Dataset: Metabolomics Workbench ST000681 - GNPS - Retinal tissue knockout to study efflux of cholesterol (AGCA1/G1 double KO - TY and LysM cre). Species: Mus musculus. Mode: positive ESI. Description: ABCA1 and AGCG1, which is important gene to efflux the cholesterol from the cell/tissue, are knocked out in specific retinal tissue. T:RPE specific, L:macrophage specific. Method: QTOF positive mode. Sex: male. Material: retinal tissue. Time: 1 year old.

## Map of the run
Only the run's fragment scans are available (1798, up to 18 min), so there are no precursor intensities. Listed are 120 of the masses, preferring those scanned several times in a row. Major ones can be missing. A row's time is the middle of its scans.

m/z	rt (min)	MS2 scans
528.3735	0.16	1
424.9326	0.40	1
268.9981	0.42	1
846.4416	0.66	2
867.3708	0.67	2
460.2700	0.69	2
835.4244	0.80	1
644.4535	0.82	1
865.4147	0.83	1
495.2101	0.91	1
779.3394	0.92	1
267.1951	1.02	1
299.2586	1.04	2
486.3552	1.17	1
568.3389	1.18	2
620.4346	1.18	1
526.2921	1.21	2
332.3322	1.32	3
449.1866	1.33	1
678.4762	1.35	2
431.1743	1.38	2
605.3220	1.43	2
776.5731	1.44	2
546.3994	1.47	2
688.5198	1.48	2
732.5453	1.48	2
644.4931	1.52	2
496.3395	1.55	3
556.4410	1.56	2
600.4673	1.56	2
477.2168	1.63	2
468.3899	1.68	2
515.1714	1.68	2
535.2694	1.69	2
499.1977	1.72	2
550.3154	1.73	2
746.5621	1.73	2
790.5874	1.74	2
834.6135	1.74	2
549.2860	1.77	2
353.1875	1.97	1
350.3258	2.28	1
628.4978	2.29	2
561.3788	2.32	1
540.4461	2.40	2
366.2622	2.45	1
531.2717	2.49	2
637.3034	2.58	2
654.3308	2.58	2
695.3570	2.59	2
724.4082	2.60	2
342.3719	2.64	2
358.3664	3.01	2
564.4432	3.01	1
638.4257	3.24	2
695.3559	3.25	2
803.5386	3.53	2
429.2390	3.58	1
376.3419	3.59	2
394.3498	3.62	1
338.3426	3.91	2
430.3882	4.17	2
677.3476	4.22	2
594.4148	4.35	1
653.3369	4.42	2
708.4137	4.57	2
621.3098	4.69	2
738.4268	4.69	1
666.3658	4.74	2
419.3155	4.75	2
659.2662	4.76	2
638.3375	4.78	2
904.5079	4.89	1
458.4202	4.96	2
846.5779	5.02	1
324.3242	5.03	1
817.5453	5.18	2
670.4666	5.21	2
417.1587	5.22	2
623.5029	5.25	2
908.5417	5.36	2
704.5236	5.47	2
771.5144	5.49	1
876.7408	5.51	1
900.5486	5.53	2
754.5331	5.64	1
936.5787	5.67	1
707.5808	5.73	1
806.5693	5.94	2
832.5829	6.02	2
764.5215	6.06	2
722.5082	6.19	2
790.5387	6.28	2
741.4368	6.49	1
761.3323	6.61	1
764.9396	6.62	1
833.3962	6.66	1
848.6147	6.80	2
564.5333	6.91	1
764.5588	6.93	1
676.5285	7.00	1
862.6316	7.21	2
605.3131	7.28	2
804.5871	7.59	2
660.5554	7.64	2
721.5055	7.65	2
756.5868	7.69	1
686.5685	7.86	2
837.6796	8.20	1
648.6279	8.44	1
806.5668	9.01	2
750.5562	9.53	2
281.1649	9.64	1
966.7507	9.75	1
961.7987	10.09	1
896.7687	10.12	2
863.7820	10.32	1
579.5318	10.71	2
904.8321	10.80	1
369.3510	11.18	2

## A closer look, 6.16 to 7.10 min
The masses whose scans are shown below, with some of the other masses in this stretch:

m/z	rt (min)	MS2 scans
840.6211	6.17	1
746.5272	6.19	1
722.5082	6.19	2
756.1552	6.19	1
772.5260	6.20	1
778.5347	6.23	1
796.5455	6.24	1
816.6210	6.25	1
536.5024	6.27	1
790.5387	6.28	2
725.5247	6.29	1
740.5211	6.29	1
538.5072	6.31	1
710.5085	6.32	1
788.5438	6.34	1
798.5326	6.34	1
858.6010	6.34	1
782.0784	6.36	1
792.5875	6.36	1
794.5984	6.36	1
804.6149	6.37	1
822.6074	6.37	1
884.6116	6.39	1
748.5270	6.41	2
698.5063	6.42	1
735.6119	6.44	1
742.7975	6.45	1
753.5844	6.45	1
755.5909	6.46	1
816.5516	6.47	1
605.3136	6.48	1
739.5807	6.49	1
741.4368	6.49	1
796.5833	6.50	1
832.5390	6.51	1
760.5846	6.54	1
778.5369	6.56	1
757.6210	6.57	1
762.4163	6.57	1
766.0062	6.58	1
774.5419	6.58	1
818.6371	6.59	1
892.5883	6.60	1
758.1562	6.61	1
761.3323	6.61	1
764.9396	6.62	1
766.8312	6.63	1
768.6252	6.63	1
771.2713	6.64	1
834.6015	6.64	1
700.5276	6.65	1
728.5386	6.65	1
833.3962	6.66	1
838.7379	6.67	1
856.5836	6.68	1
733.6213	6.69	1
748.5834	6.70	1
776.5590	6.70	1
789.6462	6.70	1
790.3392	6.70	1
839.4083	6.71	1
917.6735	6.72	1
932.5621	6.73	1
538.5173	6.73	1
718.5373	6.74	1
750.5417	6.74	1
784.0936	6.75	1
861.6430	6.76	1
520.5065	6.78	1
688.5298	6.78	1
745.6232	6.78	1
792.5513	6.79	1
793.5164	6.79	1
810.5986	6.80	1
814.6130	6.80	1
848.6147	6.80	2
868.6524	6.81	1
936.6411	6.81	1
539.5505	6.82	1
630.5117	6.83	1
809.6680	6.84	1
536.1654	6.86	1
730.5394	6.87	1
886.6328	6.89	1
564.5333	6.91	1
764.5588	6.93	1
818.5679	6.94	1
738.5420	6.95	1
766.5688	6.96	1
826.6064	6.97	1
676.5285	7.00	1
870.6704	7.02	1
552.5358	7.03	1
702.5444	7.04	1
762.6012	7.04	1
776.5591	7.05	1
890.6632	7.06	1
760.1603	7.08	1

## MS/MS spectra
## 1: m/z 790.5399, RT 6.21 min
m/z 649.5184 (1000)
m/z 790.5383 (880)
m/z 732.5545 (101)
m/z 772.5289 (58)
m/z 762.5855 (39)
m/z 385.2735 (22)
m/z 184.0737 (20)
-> Level 3: PE 40:7 | C45H76NO8P | [M+H]+. Sum composition; the individual chains are not resolved.

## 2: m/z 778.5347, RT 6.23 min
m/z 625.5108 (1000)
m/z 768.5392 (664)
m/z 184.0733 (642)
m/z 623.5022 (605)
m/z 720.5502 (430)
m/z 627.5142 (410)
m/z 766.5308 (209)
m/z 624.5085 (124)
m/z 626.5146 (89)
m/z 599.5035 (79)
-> Assigned ions: 627.5142 C37H72O5P+, 599.5035 C39H67O4+, 184.0733 C5H15NO4P+. Level 3: PC 36:6 | C44H76NO8P | [M+H]+.

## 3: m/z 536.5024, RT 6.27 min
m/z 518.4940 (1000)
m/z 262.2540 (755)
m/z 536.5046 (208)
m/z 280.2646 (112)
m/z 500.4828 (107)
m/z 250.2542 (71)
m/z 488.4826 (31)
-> Fragment formulas: 518.4940 C34H64NO2+, 262.2540 C18H32N+. Likely formula C34H65NO3 ([M+H]+, ion C34H66NO3+). Likely class: Sphingolipids.

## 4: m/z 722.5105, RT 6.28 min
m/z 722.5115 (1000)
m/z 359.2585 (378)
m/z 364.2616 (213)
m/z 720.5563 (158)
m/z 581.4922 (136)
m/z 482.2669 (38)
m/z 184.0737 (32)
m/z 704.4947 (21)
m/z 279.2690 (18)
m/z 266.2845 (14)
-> Assigned ions: 482.2669 C25H41NO6P+, 359.2585 C23H35O3+, 279.2690 C19H35O+, 184.0737 C5H15NO4P+. The ion is C41H73NO7P+. Likely class: Glycerophospholipids.

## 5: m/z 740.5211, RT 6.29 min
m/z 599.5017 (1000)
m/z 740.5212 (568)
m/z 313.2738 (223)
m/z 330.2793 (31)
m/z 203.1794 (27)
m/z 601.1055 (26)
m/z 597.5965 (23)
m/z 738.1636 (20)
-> Assigned product ions: 599.5017 C39H67O4+, 313.2738 C19H37O3+. phosphatidylethanolamine; PE 36:4; C41H74NO8P; [M+H]+.

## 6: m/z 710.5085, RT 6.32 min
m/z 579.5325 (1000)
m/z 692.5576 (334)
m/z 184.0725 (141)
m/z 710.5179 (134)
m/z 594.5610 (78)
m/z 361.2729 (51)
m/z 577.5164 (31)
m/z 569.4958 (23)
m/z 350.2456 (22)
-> A weak lead: LPC 30:2, C38H74NO7P, [M+Na]+.

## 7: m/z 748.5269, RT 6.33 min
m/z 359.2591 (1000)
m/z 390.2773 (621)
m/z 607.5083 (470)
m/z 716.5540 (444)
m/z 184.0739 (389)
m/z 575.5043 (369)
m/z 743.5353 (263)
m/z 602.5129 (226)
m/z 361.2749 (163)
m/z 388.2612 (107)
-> Fragments: 575.5043 C37H67O4+, 361.2749 C23H37O3+, 359.2591 C23H35O3+, 184.0739 C5H15NO4P+. The ion is C43H75NO7P+. Likely class: Glycerophospholipids.

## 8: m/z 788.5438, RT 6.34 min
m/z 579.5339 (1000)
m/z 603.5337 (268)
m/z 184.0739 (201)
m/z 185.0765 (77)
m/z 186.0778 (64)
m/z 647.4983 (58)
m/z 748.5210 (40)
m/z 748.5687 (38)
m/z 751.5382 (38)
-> Assigned product ions: 603.5337 C39H71O4+, 579.5339 C37H71O4+. Likely formula C42H78NO10P ([M+H]+, ion C42H79NO10P+). Likely class: Glycerophospholipids.

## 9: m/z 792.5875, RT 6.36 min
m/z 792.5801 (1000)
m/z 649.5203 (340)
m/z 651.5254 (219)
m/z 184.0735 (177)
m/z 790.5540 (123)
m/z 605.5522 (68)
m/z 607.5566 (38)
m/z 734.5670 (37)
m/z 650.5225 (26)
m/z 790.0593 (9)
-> Fragment formulas: 605.5522 C39H73O4+, 184.0735 C5H15NO4P+. Lipid: PC O-38:6 (C46H82NO7P, [M+H]+).

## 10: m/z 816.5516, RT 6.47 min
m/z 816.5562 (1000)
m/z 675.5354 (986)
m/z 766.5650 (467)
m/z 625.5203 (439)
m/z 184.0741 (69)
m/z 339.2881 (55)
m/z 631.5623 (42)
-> Peaks explained: 339.2881 C21H39O3+, 184.0741 C5H15NO4P+. The ion is C47H79NO8P+. Likely class: Glycerophospholipids.

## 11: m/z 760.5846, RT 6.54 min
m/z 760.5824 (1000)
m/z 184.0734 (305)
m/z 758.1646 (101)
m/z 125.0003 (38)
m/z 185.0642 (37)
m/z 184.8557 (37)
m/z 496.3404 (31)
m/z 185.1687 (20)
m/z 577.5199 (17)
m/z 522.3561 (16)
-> Assigned product ions: 577.5199 C37H69O4+, 496.3404 C24H51NO7P+, 184.0734 C5H15NO4P+, 125.0003 C2H6O4P+. [M+H]+ of PC 34:1, C42H82NO8P (rule-based lipid annotation).

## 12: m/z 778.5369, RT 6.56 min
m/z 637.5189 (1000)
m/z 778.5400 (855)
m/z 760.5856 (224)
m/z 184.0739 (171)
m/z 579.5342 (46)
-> Assigned ions: 579.5342 C37H71O4+, 184.0739 C5H15NO4P+. The ion is C44H77NO8P+.

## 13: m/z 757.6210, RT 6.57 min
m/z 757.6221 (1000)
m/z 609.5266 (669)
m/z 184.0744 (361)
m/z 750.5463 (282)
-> Level 3: SM 38:2;O2 | C43H85N2O6P | [M+H]+.

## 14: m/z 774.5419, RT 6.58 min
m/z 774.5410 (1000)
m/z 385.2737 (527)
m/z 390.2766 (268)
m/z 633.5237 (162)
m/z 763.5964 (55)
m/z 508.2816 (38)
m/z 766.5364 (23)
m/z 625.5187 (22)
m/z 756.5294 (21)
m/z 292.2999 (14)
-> Fragments: 756.5294 C45H75NO6P+, 508.2816 C27H43NO6P+, 390.2766 C20H41NO4P+. The ion is C45H77NO7P+. Likely class: Glycerophospholipids.

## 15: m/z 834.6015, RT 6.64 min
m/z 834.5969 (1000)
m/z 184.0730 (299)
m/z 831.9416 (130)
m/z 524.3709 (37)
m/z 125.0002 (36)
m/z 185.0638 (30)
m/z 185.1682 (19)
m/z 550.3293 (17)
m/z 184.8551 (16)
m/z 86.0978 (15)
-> Assigned ions: 550.3293 C30H49NO6P+, 184.0730 C5H15NO4P+, 125.0002 C2H6O4P+, 86.0978 C5H12N+. phosphatidylcholine; PC 40:6; C48H84NO8P; [M+H]+.

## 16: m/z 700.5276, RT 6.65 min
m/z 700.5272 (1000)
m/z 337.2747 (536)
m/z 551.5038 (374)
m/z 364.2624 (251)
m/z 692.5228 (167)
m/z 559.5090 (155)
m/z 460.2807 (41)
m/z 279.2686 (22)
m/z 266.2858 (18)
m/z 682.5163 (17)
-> Fragments: 559.5090 C37H67O3+, 551.5038 C35H67O4+, 460.2807 C23H43NO6P+, 337.2747 C21H37O3+, 279.2686 C19H35O+. The ion is C39H75NO7P+. Likely class: Glycerophospholipids.

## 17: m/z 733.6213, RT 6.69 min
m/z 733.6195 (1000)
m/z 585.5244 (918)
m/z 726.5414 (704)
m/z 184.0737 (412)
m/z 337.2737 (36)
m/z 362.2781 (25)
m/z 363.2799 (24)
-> Likely formula C41H85N2O6P ([M+H]+, ion C41H86N2O6P+).

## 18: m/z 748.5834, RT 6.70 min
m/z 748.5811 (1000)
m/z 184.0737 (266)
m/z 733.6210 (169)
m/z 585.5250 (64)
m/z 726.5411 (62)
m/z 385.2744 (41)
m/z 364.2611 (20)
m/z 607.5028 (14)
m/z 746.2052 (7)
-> Assigned product ions: 585.5250 C39H69O3+, 184.0737 C5H15NO4P+. phosphatidylcholine; PC 33:0; C41H82NO8P; [M+H]+.

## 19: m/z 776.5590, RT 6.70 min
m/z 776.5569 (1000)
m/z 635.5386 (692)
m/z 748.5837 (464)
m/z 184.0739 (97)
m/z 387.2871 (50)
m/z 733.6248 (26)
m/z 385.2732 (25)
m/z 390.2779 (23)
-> The ion is C45H79NO7P+.

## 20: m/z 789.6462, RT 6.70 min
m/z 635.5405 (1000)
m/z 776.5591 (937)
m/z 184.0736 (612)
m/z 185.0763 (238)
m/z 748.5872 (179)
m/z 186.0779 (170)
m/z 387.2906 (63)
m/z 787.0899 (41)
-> Assigned ions: 635.5405 C36H76O6P+, 184.0736 C5H15NO4P+. Likely formula C44H86NO7P ([M+NH4]+, ion C44H90N2O7P+).

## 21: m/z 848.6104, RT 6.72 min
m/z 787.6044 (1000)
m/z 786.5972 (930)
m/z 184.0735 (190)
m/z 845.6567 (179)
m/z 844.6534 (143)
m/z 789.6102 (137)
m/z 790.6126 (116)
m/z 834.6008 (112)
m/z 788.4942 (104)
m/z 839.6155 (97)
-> Tentative composition C49H87NO8P+. This scan alone may not settle the call.

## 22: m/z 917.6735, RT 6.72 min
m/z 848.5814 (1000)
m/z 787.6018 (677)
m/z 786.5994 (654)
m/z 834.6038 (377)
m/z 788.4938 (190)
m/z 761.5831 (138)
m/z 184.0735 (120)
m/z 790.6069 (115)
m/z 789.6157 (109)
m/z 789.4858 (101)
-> Fragment formulas: 834.6038 C48H85NO8P+, 184.0735 C5H15NO4P+. Tentative composition C53H94N2O8P+.

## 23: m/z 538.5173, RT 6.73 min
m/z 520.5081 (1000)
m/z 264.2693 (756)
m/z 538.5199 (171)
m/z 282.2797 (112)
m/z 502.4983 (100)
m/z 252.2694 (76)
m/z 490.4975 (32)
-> Fragment formulas: 520.5081 C34H66NO2+, 282.2797 C18H36NO+, 264.2693 C18H34N+. Lipid: Cer 18:1;O2/16:0 (C34H67NO3, [M+H]+).

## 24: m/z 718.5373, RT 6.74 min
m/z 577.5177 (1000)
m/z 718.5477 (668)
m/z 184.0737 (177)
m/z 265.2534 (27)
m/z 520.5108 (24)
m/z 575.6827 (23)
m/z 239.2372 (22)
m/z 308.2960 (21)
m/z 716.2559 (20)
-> The ion is C39H77NO8P+. Likely class: Glycerophospholipids.

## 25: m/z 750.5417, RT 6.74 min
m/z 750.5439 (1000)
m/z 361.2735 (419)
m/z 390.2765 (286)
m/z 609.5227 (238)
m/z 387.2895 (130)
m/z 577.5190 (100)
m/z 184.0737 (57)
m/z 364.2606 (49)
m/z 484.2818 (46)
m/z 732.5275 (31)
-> Assigned product ions: 390.2765 C20H41NO4P+, 387.2895 C25H39O3+, 361.2735 C23H37O3+. The ion is C43H77NO7P+. Likely class: Glycerophospholipids.

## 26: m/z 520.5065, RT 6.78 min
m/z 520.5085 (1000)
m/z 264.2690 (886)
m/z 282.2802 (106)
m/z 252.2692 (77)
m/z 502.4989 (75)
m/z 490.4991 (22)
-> Elutes with scan 23, and the two masses fit one molecule, C34H67NO3, as [M+H]+ there and [M+H-H2O]+ here. That would make the ion C34H66NO2+.

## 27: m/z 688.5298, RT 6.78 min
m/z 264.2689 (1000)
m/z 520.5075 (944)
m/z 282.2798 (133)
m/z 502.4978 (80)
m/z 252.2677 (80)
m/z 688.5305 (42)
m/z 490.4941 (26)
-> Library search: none. Ranked ion formulas (unconfirmed): C45H70NO4+, score 0.26; C38H74NO9+, score 0.16.

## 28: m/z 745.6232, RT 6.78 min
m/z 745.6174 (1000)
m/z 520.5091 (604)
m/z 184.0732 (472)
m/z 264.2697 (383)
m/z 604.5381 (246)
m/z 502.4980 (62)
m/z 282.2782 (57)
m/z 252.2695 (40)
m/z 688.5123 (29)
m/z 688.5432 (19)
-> Assigned ions: 520.5091 C34H66NO2+, 502.4980 C34H64NO+, 264.2697 C18H34N+, 184.0732 C5H15NO4P+. Fragments are those of a sphingomyelin. Mass fits SM 37:1;O2, C42H85N2O6P, as [M+H]+. Only the total of carbons and double bonds is known.

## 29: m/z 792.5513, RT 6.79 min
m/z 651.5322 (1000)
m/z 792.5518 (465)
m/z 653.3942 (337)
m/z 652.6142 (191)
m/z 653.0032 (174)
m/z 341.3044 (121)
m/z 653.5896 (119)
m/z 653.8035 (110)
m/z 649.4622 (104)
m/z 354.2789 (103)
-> Fragment formulas: 653.5896 C44H77O3+, 341.3044 C21H41O3+. phosphatidylethanolamine; PE 40:6; C45H78NO8P; [M+H]+.

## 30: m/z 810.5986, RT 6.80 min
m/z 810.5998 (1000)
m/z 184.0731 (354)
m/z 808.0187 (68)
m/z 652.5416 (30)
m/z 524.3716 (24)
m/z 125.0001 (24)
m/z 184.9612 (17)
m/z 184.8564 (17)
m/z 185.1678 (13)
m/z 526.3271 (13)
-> Peaks explained: 524.3716 C26H55NO7P+, 184.0731 C5H15NO4P+, 125.0001 C2H6O4P+. [M+H]+ of PC 38:4, C46H84NO8P (rule-based lipid annotation). Sum composition; the individual chains are not resolved.

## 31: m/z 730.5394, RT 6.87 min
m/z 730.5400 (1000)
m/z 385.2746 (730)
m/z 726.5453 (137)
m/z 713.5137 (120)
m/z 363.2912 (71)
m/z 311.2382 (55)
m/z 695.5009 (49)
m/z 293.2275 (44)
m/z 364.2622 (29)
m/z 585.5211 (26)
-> Assigned ions: 713.5137 C47H69O5+, 695.5009 C47H67O4+, 385.2746 C25H37O3+, 363.2912 C23H39O3+, 311.2382 C22H31O+, 293.2275 C22H29+. Fragments are those of a diacylglycerol. Mass fits DG 22:6_22:6, C47H68O5, as [M+NH4]+. Double-bond positions are not determined.

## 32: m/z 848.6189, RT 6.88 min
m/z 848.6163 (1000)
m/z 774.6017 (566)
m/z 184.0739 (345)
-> Tentative composition C49H87NO8P+. This scan alone may not settle the call.

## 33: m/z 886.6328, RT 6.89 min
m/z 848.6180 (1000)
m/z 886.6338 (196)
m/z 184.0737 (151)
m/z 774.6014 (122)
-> Peaks explained: 848.6180 C49H87NO8P+, 184.0737 C5H15NO4P+. Likely formula C52H90NO9P ([M+H-H2O]+, ion C52H89NO8P+).

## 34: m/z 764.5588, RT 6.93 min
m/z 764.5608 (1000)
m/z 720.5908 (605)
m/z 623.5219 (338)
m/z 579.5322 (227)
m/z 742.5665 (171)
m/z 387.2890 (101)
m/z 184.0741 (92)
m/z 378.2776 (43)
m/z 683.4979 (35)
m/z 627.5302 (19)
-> Assigned ions: 683.4979 C39H72O7P+, 387.2890 C25H39O3+, 184.0741 C5H15NO4P+. Tentative composition C44H79NO7P+.

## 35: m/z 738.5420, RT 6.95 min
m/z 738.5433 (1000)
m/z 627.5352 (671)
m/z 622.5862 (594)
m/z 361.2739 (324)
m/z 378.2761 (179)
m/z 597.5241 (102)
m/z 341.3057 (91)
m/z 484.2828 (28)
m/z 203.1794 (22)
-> Assigned product ions: 627.5352 C41H71O4+, 361.2739 C23H37O3+. Tentative composition C42H77NO7P+.

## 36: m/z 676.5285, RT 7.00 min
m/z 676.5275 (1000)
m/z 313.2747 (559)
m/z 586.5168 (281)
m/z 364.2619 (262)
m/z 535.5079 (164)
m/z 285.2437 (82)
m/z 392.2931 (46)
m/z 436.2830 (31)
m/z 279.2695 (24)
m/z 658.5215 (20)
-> Peaks explained: 313.2747 C19H37O3+, 285.2437 C17H33O3+. [M+H]+ of C37H74NO7P. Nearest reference: PE O-32:1; the fit is partial. Only the total of carbons and double bonds is known. (ether phosphatidylethanolamine)

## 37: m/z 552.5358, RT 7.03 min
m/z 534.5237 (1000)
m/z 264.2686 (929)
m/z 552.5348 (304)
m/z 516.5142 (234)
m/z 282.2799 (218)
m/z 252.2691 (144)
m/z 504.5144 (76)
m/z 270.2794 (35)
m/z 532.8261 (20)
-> Fragment formulas: 534.5237 C35H68NO2+, 516.5142 C35H66NO+, 504.5144 C34H66NO+, 282.2799 C18H36NO+, 264.2686 C18H34N+, 252.2691 C17H34N+. Fragments are those of a ceramide. Mass fits Cer 18:1;O2/17:0, C35H69NO3, as [M+H]+.

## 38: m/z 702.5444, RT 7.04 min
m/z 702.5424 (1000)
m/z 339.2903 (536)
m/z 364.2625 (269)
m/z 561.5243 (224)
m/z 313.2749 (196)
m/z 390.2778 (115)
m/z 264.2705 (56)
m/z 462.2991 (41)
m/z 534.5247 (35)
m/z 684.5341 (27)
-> Assigned product ions: 561.5243 C37H69O3+, 339.2903 C21H39O3+, 313.2749 C19H37O3+. Likely formula C39H76NO7P ([M+H]+, ion C39H77NO7P+). Likely class: Glycerophospholipids.

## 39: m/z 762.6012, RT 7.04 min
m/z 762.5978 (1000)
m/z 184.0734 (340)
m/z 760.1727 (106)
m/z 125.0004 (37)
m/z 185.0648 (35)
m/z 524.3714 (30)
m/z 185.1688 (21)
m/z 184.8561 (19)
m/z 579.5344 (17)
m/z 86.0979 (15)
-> Assigned product ions: 579.5344 C37H71O4+, 524.3714 C26H55NO7P+, 184.0734 C5H15NO4P+, 125.0004 C2H6O4P+. [M+H]+ of PC 34:0, C42H84NO8P (rule-based lipid annotation).

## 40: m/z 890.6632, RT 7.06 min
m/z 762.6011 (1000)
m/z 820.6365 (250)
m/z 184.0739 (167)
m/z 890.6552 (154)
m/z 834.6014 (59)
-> Assigned ions: 834.6014 C48H85NO8P+, 184.0739 C5H15NO4P+. Likely formula C52H92NO8P ([M+H]+, ion C52H93NO8P+).

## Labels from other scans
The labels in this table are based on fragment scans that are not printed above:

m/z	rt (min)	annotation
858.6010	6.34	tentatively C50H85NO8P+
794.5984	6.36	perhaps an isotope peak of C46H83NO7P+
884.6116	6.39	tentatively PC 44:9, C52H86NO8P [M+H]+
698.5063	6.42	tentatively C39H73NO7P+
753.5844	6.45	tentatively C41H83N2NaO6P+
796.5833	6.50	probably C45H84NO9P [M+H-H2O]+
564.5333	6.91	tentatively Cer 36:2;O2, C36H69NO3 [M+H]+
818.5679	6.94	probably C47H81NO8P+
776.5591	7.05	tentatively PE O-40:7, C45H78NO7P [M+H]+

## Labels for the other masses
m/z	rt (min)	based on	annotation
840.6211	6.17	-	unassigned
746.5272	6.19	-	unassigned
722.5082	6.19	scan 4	C41H73NO7P+
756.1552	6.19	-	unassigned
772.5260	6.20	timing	probably [M+H-H2O]+ of the molecule that gives 790.5387 (PE 40:7)
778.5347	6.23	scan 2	PC 36:6, C44H76NO8P [M+H]+
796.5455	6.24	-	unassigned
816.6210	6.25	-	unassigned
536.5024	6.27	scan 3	probably C34H65NO3 [M+H]+
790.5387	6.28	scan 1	PE 40:7, C45H76NO8P [M+H]+
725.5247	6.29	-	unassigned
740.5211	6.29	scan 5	PE 36:4, C41H74NO8P [M+H]+
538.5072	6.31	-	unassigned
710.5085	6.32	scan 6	tentatively LPC 30:2, C38H74NO7P [M+Na]+
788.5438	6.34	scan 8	probably C42H78NO10P [M+H]+
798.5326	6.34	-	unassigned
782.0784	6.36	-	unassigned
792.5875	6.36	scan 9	PC O-38:6, C46H82NO7P [M+H]+
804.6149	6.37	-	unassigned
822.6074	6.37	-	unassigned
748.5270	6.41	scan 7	C43H75NO7P+
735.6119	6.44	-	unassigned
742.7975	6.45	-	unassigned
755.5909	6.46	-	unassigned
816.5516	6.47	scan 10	C47H79NO8P+
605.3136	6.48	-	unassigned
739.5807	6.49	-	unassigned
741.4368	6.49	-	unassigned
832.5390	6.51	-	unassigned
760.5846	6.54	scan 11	PC 34:1, C42H82NO8P [M+H]+
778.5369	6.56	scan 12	probably C44H77NO8P+
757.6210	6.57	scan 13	SM 38:2;O2, C43H85N2O6P [M+H]+
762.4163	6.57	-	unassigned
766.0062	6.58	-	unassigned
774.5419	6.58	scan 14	C45H77NO7P+
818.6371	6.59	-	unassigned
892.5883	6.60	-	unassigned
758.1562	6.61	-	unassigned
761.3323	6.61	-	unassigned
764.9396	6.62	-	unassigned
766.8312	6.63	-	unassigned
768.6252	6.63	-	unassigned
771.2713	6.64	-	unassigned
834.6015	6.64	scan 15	PC 40:6, C48H84NO8P [M+H]+
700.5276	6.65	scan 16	C39H75NO7P+
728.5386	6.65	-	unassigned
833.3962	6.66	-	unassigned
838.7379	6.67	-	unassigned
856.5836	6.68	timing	probably [M+Na]+ of the molecule that gives 834.6015 (PC 40:6)
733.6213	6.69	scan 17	probably C41H85N2O6P [M+H]+
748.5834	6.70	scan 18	PC 33:0, C41H82NO8P [M+H]+
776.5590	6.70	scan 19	probably C45H79NO7P+
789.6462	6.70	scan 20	probably C44H86NO7P [M+NH4]+
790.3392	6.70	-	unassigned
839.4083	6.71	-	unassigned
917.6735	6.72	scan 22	tentatively C53H94N2O8P+
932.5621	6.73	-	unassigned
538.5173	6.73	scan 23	Cer 18:1;O2/16:0, C34H67NO3 [M+H]+
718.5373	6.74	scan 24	C39H77NO8P+
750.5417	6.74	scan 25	C43H77NO7P+
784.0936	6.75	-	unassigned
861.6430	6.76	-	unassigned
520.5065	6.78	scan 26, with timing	probably [M+H-H2O]+ of the molecule that gives 538.5173 (Cer 18:1;O2/16:0)
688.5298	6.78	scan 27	unassigned
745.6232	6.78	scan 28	SM 37:1;O2, C42H85N2O6P [M+H]+
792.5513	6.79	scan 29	PE 40:6, C45H78NO8P [M+H]+
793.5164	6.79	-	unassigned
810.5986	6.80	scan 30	PC 38:4, C46H84NO8P [M+H]+
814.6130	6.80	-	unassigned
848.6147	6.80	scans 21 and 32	tentatively C49H87NO8P+
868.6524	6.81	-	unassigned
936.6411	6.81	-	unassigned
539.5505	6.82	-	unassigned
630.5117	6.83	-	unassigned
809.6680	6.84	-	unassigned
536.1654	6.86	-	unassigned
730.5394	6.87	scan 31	DG 22:6_22:6, C47H68O5 [M+NH4]+
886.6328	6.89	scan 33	probably C52H90NO9P [M+H-H2O]+
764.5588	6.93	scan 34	tentatively C44H79NO7P+
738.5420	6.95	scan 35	tentatively C42H77NO7P+
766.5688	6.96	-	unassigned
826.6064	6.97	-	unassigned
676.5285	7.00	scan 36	tentatively PE O-32:1 or an isomer, C37H74NO7P [M+H]+
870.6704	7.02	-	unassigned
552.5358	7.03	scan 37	Cer 18:1;O2/17:0, C35H69NO3 [M+H]+
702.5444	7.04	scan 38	probably C39H76NO7P [M+H]+
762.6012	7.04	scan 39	PC 34:0, C42H84NO8P [M+H]+
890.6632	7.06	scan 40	probably C52H92NO8P [M+H]+
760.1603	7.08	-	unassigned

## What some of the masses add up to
- At 6.28 min, 2 masses probably come from one molecule, PE 40:7 (C45H76NO8P): 790.5387 [M+H]+ and 772.5260 [M+H-H2O]+.
- At 6.64 min, 2 masses probably come from one molecule, PC 40:6 (C48H84NO8P): 834.6015 [M+H]+ and 856.5836 [M+Na]+.
- At 6.73 min, 2 masses probably come from one molecule, Cer 18:1;O2/16:0 (C34H67NO3): 538.5173 [M+H]+ and 520.5065 [M+H-H2O]+.